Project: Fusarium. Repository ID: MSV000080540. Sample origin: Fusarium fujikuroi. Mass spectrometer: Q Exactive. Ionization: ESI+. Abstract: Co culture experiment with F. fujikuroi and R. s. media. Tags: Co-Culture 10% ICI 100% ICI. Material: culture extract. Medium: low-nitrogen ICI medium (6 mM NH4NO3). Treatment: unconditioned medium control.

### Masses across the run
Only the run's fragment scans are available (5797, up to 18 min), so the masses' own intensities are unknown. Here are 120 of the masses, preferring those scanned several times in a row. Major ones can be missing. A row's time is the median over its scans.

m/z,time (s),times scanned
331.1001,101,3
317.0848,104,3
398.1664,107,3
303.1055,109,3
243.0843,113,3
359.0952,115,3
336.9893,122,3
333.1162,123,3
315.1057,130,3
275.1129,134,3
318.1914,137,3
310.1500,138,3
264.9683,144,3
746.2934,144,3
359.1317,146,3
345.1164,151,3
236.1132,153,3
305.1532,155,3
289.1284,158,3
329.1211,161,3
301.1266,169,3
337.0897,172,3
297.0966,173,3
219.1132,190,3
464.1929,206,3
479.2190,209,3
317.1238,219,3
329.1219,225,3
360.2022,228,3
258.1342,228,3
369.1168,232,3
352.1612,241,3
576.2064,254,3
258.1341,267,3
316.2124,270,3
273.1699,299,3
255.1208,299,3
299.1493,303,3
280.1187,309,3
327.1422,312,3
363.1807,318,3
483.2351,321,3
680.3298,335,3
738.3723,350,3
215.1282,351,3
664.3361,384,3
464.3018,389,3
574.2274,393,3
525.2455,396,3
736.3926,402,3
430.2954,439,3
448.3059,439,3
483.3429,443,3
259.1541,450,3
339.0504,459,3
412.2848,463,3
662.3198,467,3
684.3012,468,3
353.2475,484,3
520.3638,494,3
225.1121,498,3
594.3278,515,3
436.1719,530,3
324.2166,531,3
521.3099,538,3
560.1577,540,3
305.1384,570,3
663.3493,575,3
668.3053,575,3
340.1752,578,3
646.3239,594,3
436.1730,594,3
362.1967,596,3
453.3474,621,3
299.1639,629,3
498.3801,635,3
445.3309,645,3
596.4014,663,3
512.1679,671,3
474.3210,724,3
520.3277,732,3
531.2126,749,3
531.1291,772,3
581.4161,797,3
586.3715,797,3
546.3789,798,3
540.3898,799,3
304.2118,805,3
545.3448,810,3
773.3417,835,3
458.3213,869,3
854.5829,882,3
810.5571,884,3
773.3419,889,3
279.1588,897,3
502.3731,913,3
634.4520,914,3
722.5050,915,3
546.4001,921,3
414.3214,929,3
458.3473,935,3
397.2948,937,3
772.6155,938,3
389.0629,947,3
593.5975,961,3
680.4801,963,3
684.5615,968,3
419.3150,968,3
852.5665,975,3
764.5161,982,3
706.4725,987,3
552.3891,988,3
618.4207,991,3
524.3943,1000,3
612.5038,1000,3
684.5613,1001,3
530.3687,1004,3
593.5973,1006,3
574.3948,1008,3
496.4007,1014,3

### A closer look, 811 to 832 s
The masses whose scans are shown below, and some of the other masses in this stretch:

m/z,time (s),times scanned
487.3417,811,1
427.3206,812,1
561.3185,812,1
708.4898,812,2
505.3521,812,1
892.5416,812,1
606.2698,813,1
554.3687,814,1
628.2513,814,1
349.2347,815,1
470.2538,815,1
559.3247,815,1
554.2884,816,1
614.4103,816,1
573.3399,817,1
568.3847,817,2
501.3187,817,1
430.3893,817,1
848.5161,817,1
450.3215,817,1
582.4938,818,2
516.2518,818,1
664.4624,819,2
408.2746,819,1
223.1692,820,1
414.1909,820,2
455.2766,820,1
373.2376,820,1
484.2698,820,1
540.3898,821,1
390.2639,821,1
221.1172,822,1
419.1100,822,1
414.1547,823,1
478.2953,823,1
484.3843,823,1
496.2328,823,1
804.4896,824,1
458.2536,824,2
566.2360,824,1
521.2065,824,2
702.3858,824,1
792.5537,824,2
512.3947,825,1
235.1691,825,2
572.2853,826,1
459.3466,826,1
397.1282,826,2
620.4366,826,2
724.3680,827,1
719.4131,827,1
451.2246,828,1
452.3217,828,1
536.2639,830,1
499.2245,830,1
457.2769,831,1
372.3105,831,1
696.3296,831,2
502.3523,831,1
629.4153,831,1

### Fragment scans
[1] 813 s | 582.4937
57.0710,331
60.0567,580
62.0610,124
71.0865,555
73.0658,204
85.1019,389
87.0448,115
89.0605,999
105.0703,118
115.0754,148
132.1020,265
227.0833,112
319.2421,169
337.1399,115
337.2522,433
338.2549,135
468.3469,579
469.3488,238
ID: Tentative composition C31H68NO8+. (p = 0.76).
Fragment ions: 57.0710 = C4H9+; 71.0865 = C5H11+; 73.0658 = C4H9O+; 85.1019 = C6H13+; 87.0448 = C4H7O2+; 105.0703 = C8H9+; 115.0754 = C6H11O2+

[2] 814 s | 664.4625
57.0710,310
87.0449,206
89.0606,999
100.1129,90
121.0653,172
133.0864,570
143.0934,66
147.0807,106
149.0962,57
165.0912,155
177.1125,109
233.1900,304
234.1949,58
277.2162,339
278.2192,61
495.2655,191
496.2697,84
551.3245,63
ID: Tentatively Oxtoxynol-10, CC(C)(C)CC(C)(C)c1ccc(OCCOCCOCCOCCOCCOCCOCCOCCOCCOCCO)cc1 (C34H62O11, [M+NH4]+). (p = 0.51). Class: Benzene and substituted derivatives.
Fragment ions: 57.0710 = C4H9+; 87.0449 = C4H7O2+; 89.0606 = C4H9O2+; 121.0653 = C8H9O+; 133.0864 = C6H13O3+; 147.0807 = C10H11O+; 149.0962 = C10H13O+; 165.0912 = C10H13O2+; 177.1125 = C8H17O4+; 233.1900 = C16H25O+; 277.2162 = C18H29O2+
Ranked candidates for C34H62O11 [M+NH4]+: Oxtoxynol-10, CC(C)(C)CC(C)(C)c1ccc(OCCOCCOCCOCCOCCOCCOCCOCCOCCOCCO)cc1, p=0.51; CCCCCCCCc1ccc(OCCOCCOCCOCCOCCOCCOCCOCCOCCOCCO)cc1, p=0.08; not listed, p=0.41

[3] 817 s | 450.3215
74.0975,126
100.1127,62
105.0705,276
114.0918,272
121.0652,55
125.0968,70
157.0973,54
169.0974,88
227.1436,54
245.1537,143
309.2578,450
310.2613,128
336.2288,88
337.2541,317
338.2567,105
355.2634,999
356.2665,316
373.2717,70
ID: Ion formula C26H44NO5+; adduct and structure open. (p = 0.98). Class: Steroids and steroid derivatives.
Fragment ions: 105.0705 = C8H9+; 121.0652 = C8H9O+; 125.0968 = C8H13O+; 227.1436 = C16H19O+; 245.1537 = C16H21O2+; 309.2578 = C23H33+; 337.2541 = C24H33O+; 355.2634 = C24H35O2+

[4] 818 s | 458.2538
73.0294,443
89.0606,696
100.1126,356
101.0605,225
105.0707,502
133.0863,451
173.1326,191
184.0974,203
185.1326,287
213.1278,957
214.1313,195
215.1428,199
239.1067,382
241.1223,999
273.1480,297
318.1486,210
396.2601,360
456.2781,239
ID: Tentative composition C26H36NO6+. (p = 0.65).
Fragment ions: 73.0294 = C3H5O2+; 100.1126 = C6H14N+; 101.0605 = C5H9O2+; 105.0707 = C8H9+; 173.1326 = C13H17+; 184.0974 = C9H14NO3+; 185.1326 = C14H17+; 213.1278 = C15H17O+; 215.1428 = C15H19O+; 239.1067 = C16H15O2+; 241.1223 = C16H17O2+; 273.1480 = C17H21O3+; 318.1486 = C18H22O5+•

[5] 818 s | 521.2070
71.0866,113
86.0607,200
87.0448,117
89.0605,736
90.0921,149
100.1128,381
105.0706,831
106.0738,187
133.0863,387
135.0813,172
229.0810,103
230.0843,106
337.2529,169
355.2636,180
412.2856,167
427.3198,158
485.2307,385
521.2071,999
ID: Neutral losses: HCl to 485.2307. Low-mass fragments fit 135.0813 C9H11O+, 105.0706 C8H9+, 100.1128 C6H14N+, 90.0921 C4H12NO+, 89.0605 C4H9O2+, 87.0448 C4H7O2+, 86.0607 C4H8NO+, 71.0866 C5H11+. Formula: undetermined. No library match.

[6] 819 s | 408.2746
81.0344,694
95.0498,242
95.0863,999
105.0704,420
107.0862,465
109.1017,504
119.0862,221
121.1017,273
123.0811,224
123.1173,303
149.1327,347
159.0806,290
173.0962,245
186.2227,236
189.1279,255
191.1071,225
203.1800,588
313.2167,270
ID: Ion formula C23H38NO5+; adduct and structure open. (p = 1.00).
Fragment ions: 81.0344 = C5H5O+; 95.0498 = C6H7O+; 95.0863 = C7H11+; 105.0704 = C8H9+; 107.0862 = C8H11+; 109.1017 = C8H13+; 119.0862 = C9H11+; 121.1017 = C9H13+; 123.0811 = C8H11O+; 123.1173 = C9H15+; 149.1327 = C11H17+; 159.0806 = C11H11O+; 173.0962 = C12H13O+; 186.2227 = C12H28N+; 189.1279 = C13H17O+; 191.1071 = C12H15O2+; 203.1800 = C15H23+; 313.2167 = C21H29O2+

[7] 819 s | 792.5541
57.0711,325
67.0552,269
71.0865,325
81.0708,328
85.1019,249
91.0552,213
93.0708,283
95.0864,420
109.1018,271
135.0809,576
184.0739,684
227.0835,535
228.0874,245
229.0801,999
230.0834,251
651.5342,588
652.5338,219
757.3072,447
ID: Ion formula C45H79NO8P+; adduct and structure open. (p = 0.99). Class: Glycerophospholipids.
Fragment ions: 67.0552 = C5H7+; 71.0865 = C5H11+; 81.0708 = C6H9+; 85.1019 = C6H13+; 91.0552 = C7H7+; 93.0708 = C7H9+; 95.0864 = C7H11+; 109.1018 = C8H13+; 135.0809 = C9H11O+; 184.0739 = C5H15NO4P+; 227.0835 = C11H16O3P+

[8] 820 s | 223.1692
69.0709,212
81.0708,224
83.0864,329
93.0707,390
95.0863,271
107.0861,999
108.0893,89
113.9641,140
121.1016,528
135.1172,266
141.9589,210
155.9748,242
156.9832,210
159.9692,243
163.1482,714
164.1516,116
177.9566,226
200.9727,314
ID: Ion formula C14H23O2+; adduct and structure open. (p = 1.00).
Fragment ions: 69.0709 = C5H9+; 81.0708 = C6H9+; 83.0864 = C6H11+; 93.0707 = C7H9+; 95.0863 = C7H11+; 107.0861 = C8H11+; 121.1016 = C9H13+; 135.1172 = C10H15+ (C4H8O2 lost); 163.1482 = C12H19+ (C2H4O2 lost)
Ranked candidates for C14H22O2 [M+H]+: COC(=O)C1CCCC2C1=CCCC2(C)C, p=0.09; [1-ethenyl-2-(3-methylbut-2-enyl)cyclopentyl] acetate, C=CC1(OC(C)=O)CCCC1CC=C(C)C, p=0.08; C=C1CCCC(C)C12CCC(C(=O)OC)C2, p=0.05; COC(=O)C1CCC2C(=CCCC2(C)C)C1, p=0.05; not listed, p=0.73

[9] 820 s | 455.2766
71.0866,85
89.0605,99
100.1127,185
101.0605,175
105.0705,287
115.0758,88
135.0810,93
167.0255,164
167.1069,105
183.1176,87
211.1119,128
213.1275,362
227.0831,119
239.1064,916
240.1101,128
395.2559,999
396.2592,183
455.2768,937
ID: Likely formula C26H40O5 ([M+Na]+, ion C26H40NaO5+). (p = 0.75).
Fragment ions: 71.0866 = C5H11+; 101.0605 = C5H9O2+; 105.0705 = C8H9+; 115.0758 = C6H11O2+; 135.0810 = C9H11O+; 167.1069 = C10H15O2+; 183.1176 = C14H15+; 211.1119 = C15H15O+; 213.1275 = C15H17O+; 395.2559 = C24H36NaO3+ (C2H4O2 lost); 455.2768 = C26H40NaO5+ (precursor)

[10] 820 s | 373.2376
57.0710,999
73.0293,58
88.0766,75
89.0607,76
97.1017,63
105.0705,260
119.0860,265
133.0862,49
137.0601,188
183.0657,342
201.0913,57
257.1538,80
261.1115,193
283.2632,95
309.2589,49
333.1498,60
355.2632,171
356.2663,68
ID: Tentative composition C23H33O4+. Another ion of the same compound would help confirm this. (p = 0.81).
Fragment ions: 57.0710 = C4H9+; 73.0293 = C3H5O2+; 97.1017 = C7H13+; 105.0705 = C8H9+; 119.0860 = C9H11+; 137.0601 = C8H9O2+; 183.0657 = C9H11O4+; 201.0913 = C13H13O2+; 257.1538 = C17H21O2+; 261.1115 = C15H17O4+

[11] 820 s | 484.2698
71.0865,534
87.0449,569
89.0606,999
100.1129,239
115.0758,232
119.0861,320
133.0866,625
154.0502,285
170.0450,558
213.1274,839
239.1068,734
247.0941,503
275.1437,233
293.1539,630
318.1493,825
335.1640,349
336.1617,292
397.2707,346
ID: Low-mass fragments fit 133.0866 C6H13O3+, 119.0861 C9H11+, 100.1129 C6H14N+, 89.0606 C4H9O2+, 87.0449 C4H7O2+, 71.0865 C5H11+. Formula: undetermined. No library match.

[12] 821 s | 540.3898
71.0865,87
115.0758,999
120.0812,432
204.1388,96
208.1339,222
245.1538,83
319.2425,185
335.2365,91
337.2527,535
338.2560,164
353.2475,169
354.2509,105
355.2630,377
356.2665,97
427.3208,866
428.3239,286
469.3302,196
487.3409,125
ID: Tentative composition C30H54NO7+. (p = 0.77).
Fragment ions: 71.0865 = C5H11+; 115.0758 = C6H11O2+; 204.1388 = C13H18NO+; 208.1339 = C12H18NO2+; 245.1538 = C16H21O2+; 354.2509 = C16H36NO7+; 427.3208 = C28H43O3+; 469.3302 = C30H45O4+; 487.3409 = C30H47O5+ (2 H2O + NH3 lost)

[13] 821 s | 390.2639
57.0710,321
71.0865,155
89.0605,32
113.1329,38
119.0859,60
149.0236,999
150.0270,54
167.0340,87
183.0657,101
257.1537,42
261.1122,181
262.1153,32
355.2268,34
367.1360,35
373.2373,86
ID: Tentative composition C23H36NO4+. (p = 0.84).
Fragment ions: 57.0710 = C4H9+; 71.0865 = C5H11+; 119.0859 = C9H11+; 149.0236 = C8H5O3+; 167.0340 = C8H7O4+; 183.0657 = C9H11O4+; 257.1537 = C17H21O2+; 261.1122 = C15H17O4+; 373.2373 = C23H33O4+ (NH3 lost)

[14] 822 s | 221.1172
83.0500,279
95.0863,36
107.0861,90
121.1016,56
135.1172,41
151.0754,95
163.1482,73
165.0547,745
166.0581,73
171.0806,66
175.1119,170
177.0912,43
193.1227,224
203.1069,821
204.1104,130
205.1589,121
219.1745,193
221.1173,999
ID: Likely formula C13H16O3 ([M+H]+, ion C13H17O3+). (p = 0.95).
Fragment ions: 83.0500 = C5H7O+; 95.0863 = C7H11+; 107.0861 = C8H11+; 121.1016 = C9H13+; 135.1172 = C10H15+ (C3H2O3 lost); 151.0754 = C9H11O2+ (C4H6O lost); 165.0547 = C9H9O3+ (C4H8 lost); 171.0806 = C12H11O+; 175.1119 = C12H15O+ (CH2O2 lost); 177.0912 = C11H13O2+ (C2H4O lost); 193.1227 = C12H17O2+ (CO lost); 203.1069 = C13H15O2+ (H2O lost); 221.1173 = C13H17O3+ (precursor)

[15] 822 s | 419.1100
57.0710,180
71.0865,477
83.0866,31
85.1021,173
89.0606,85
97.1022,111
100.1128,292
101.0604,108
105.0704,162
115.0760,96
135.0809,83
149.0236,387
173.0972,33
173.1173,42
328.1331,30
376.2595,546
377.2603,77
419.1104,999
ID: Likely formula C22H20O7 ([M+Na]+, ion C22H20NaO7+). Another ion of the same compound would help confirm this. (p = 0.78).
Fragment ions: 57.0710 = C4H9+; 71.0865 = C5H11+; 83.0866 = C6H11+; 85.1021 = C6H13+; 89.0606 = C4H9O2+; 97.1022 = C7H13+; 101.0604 = C5H9O2+; 105.0704 = C8H9+; 115.0760 = C6H11O2+; 135.0809 = C9H11O+; 149.0236 = C8H5O3+; 173.0972 = C12H13O+; 419.1104 = C22H20NaO7+ (precursor)

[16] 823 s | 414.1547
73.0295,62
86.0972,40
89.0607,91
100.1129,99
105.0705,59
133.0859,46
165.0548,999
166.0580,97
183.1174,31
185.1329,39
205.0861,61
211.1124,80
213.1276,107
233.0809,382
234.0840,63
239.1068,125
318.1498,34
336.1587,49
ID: Comes out with scan 15, and the two masses fit one molecule, C22H20O7, as [M+Na]+ there and [M+NH4]+ here. Tentatively CC=CC1=CC2=CC(=O)C(C)(OC(=O)c3c(C)cc(O)cc3OC)C(=O)C2=CO1 or a related isomer (C22H20O7, [M+NH4]+). (p = 0.50).
Fragment ions: 73.0295 = C3H5O2+; 89.0607 = C4H9O2+; 105.0705 = C8H9+; 133.0859 = C6H13O3+; 165.0548 = C9H9O3+; 205.0861 = C12H13O3+; 211.1124 = C15H15O+; 213.1276 = C15H17O+; 233.0809 = C13H13O4+; 239.1068 = C16H15O2+

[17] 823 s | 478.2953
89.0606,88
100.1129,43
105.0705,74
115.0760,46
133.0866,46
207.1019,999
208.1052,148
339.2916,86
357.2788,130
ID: Low-mass fragments fit 105.0705 C8H9+, 89.0606 C4H9O2+. Formula: undetermined. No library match.

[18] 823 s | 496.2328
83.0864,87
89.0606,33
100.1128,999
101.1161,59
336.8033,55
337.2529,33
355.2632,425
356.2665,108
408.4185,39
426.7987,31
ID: Low-mass fragments fit 100.1128 C6H14N+, 83.0864 C6H11+. Formula: undetermined. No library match.

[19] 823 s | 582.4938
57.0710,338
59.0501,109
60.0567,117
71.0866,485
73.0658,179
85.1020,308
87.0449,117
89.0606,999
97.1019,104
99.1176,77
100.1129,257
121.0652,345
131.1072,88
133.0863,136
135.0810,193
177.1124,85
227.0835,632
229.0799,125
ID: Tentative composition C31H68NO8+. (p = 0.83). Class: Organooxygen compounds.
Fragment ions: 57.0710 = C4H9+; 59.0501 = C3H7O+; 71.0866 = C5H11+; 73.0658 = C4H9O+; 85.1020 = C6H13+; 87.0449 = C4H7O2+; 97.1019 = C7H13+; 99.1176 = C7H15+; 121.0652 = C8H9O+; 131.1072 = C7H15O2+; 135.0810 = C9H11O+

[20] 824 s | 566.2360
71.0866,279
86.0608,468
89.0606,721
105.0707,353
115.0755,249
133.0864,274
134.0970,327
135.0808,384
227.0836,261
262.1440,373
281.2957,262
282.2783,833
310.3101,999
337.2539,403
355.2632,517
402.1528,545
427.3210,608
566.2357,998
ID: Low-mass fragments fit 134.0970 C9H12N+, 105.0707 C8H9+, 89.0606 C4H9O2+, 86.0608 C4H8NO+, 71.0866 C5H11+. Formula: undetermined. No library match.

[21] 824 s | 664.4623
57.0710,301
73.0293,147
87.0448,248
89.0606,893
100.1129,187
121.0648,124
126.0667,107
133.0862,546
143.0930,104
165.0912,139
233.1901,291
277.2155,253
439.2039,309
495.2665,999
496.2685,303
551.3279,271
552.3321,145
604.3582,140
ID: Tentative composition C34H66NO11+. (p = 0.79).
Fragment ions: 57.0710 = C4H9+; 73.0293 = C3H5O2+; 87.0448 = C4H7O2+; 89.0606 = C4H9O2+; 121.0648 = C8H9O+; 133.0862 = C6H13O3+; 165.0912 = C10H13O2+; 233.1901 = C16H25O+; 277.2155 = C18H29O2+

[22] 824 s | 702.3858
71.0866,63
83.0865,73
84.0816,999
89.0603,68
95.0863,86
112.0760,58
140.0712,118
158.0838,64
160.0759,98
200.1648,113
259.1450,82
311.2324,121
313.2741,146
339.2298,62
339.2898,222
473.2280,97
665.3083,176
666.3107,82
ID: Tentative composition C39H52N5O7+. (p = 0.51).
Fragment ions: 71.0866 = C5H11+; 83.0865 = C6H11+; 84.0816 = C5H10N+; 95.0863 = C7H11+; 112.0760 = C6H10NO+; 140.0712 = C7H10NO2+; 160.0759 = C10H10NO+; 200.1648 = C11H22NO2+; 259.1450 = C15H19N2O2+; 313.2741 = C19H37O3+; 339.2298 = C18H31N2O4+; 339.2898 = C21H39O3+; 473.2280 = C25H33N2O7+

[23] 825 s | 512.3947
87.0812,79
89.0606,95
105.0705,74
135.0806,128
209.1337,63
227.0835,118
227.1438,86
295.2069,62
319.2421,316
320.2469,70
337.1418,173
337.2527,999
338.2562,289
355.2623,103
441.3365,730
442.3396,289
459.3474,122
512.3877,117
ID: Ion formula C29H54NO6+; adduct and structure open. Much of the strong signal is not assigned to this ion.

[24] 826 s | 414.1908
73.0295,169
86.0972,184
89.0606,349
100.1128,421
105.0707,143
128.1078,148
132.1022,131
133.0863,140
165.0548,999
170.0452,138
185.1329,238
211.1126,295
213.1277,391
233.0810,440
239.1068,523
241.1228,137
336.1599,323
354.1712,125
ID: Likely formula C23H27NO6 ([M+H]+, ion C23H28NO6+). (p = 0.81).
Fragment ions: 73.0295 = C3H5O2+; 86.0972 = C5H12N+; 100.1128 = C6H14N+; 105.0707 = C8H9+; 128.1078 = C7H14NO+; 132.1022 = C6H14NO2+; 165.0548 = C9H9O3+; 170.0452 = C7H8NO4+; 185.1329 = C14H17+; 211.1126 = C15H15O+; 213.1277 = C15H17O+; 233.0810 = C13H13O4+; 239.1068 = C16H15O2+; 241.1228 = C16H17O2+; 336.1599 = C21H22NO3+ (C2H6O3 lost); 354.1712 = C21H24NO4+ (C2H4O2 lost)

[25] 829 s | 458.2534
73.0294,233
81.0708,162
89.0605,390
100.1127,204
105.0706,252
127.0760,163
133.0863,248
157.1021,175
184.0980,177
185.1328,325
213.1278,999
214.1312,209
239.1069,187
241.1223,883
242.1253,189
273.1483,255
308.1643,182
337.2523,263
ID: Tentative composition C26H36NO6+. (p = 0.65).
Fragment ions: 73.0294 = C3H5O2+; 81.0708 = C6H9+; 100.1127 = C6H14N+; 105.0706 = C8H9+; 127.0760 = C7H11O2+; 157.1021 = C12H13+; 184.0980 = C9H14NO3+; 185.1328 = C14H17+; 213.1278 = C15H17O+; 239.1069 = C16H15O2+; 241.1223 = C16H17O2+; 273.1483 = C17H21O3+; 308.1643 = C20H22NO2+; 337.2523 = C24H33O+

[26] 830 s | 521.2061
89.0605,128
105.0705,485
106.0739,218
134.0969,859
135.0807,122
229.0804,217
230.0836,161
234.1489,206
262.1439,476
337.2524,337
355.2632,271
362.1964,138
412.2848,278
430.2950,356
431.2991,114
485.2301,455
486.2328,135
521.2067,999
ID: Neutral losses: HCl to 485.2301. Low-mass fragments fit 134.0969 C9H12N+, 105.0705 C8H9+, 89.0605 C4H9O2+. Formula: undetermined. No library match.

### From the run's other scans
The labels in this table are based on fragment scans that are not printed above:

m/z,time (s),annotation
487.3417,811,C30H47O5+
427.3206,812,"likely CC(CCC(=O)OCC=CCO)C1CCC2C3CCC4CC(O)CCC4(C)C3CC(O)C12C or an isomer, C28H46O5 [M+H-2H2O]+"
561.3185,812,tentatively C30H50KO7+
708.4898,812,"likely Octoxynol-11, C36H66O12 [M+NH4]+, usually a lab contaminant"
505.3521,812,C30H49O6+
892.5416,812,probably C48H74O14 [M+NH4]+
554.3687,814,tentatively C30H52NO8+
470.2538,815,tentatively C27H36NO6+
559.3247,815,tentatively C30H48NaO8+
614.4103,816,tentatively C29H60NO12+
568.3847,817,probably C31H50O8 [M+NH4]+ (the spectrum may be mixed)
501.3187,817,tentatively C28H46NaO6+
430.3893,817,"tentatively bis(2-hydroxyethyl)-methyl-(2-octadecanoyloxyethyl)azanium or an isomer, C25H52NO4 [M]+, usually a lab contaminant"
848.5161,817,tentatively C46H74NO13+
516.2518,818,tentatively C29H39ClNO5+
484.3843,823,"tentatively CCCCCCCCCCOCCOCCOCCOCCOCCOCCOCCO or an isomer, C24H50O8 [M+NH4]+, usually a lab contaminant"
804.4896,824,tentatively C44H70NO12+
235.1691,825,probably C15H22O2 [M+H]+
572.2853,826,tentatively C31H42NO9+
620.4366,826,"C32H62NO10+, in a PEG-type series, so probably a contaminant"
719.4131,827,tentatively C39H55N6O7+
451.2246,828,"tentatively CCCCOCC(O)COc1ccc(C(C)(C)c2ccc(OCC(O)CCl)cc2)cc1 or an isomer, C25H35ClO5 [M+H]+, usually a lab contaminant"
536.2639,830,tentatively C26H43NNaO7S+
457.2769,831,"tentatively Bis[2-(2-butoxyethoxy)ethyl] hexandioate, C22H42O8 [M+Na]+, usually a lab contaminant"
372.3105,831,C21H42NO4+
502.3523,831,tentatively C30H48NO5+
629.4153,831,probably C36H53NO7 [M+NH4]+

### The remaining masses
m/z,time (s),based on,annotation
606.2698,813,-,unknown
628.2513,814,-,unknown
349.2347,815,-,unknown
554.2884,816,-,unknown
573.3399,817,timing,probably [M+Na]+ of the molecule that gives 568.3847 (C31H50O8)
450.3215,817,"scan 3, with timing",probably [M+NH4]+ of the molecule that gives 455.2766 (C26H40O5)
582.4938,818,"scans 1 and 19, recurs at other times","tentatively C31H68NO8+ (perhaps background, or a peak's tail)"
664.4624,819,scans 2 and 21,"tentatively Oxtoxynol-10, C34H62O11 [M+NH4]+, usually a lab contaminant"
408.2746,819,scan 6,C23H38NO5+
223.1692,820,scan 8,C14H23O2+
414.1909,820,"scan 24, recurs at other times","probably C23H27NO6 [M+H]+ (perhaps background, or a peak's tail)"
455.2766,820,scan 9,probably C26H40O5 [M+Na]+
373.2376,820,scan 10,tentatively C23H33O4+
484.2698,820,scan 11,unknown
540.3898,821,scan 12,tentatively C30H54NO7+
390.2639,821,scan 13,tentatively C23H36NO4+
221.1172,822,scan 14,probably C13H16O3 [M+H]+
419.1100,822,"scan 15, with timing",probably [M+Na]+ of the molecule that gives 414.1547 (C22H20O7)
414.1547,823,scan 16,"tentatively CC=CC1=CC2=CC(=O)C(C)(OC(=O)c3c(C)cc(O)cc3OC)C(=O)C2=CO1 or an isomer, C22H20O7 [M+NH4]+"
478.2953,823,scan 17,unknown
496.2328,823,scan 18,unknown
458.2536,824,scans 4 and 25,tentatively C26H36NO6+
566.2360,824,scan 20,unknown
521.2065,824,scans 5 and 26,unknown
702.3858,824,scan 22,tentatively C39H52N5O7+
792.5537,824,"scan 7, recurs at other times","C45H79NO8P+ (perhaps background, or a peak's tail)"
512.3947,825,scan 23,probably C29H54NO6+ (the spectrum may be mixed)
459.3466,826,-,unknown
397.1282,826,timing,probably [M+H]+ of the molecule that gives 414.1547 (C22H20O7)
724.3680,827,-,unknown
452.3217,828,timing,"probably [M+NH4]+ of the molecule that gives 457.2769 (tentatively Bis[2-(2-butoxyethoxy)ethyl] hexandioate), usually a lab contaminant"
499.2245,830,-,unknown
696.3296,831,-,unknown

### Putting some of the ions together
- At 817 s, 2 masses probably come from one molecule, C31H50O8: 568.3847 [M+NH4]+ and 573.3399 [M+Na]+.
- At 820 s, 2 masses probably come from one molecule, C26H40O5: 455.2766 [M+Na]+ and 450.3215 [M+NH4]+.
- At 823 s, 3 masses probably come from one molecule, tentatively CC=CC1=CC2=CC(=O)C(C)(OC(=O)c3c(C)cc(O)cc3OC)C(=O)C2=CO1 or an isomer (C22H20O7): 414.1547 [M+NH4]+, 397.1282 [M+H]+ and 419.1100 [M+Na]+.
- At 831 s, 2 masses probably come from one molecule, tentatively Bis[2-(2-butoxyethoxy)ethyl] hexandioate (C22H42O8), usually a lab contaminant: 457.2769 [M+Na]+ and 452.3217 [M+NH4]+.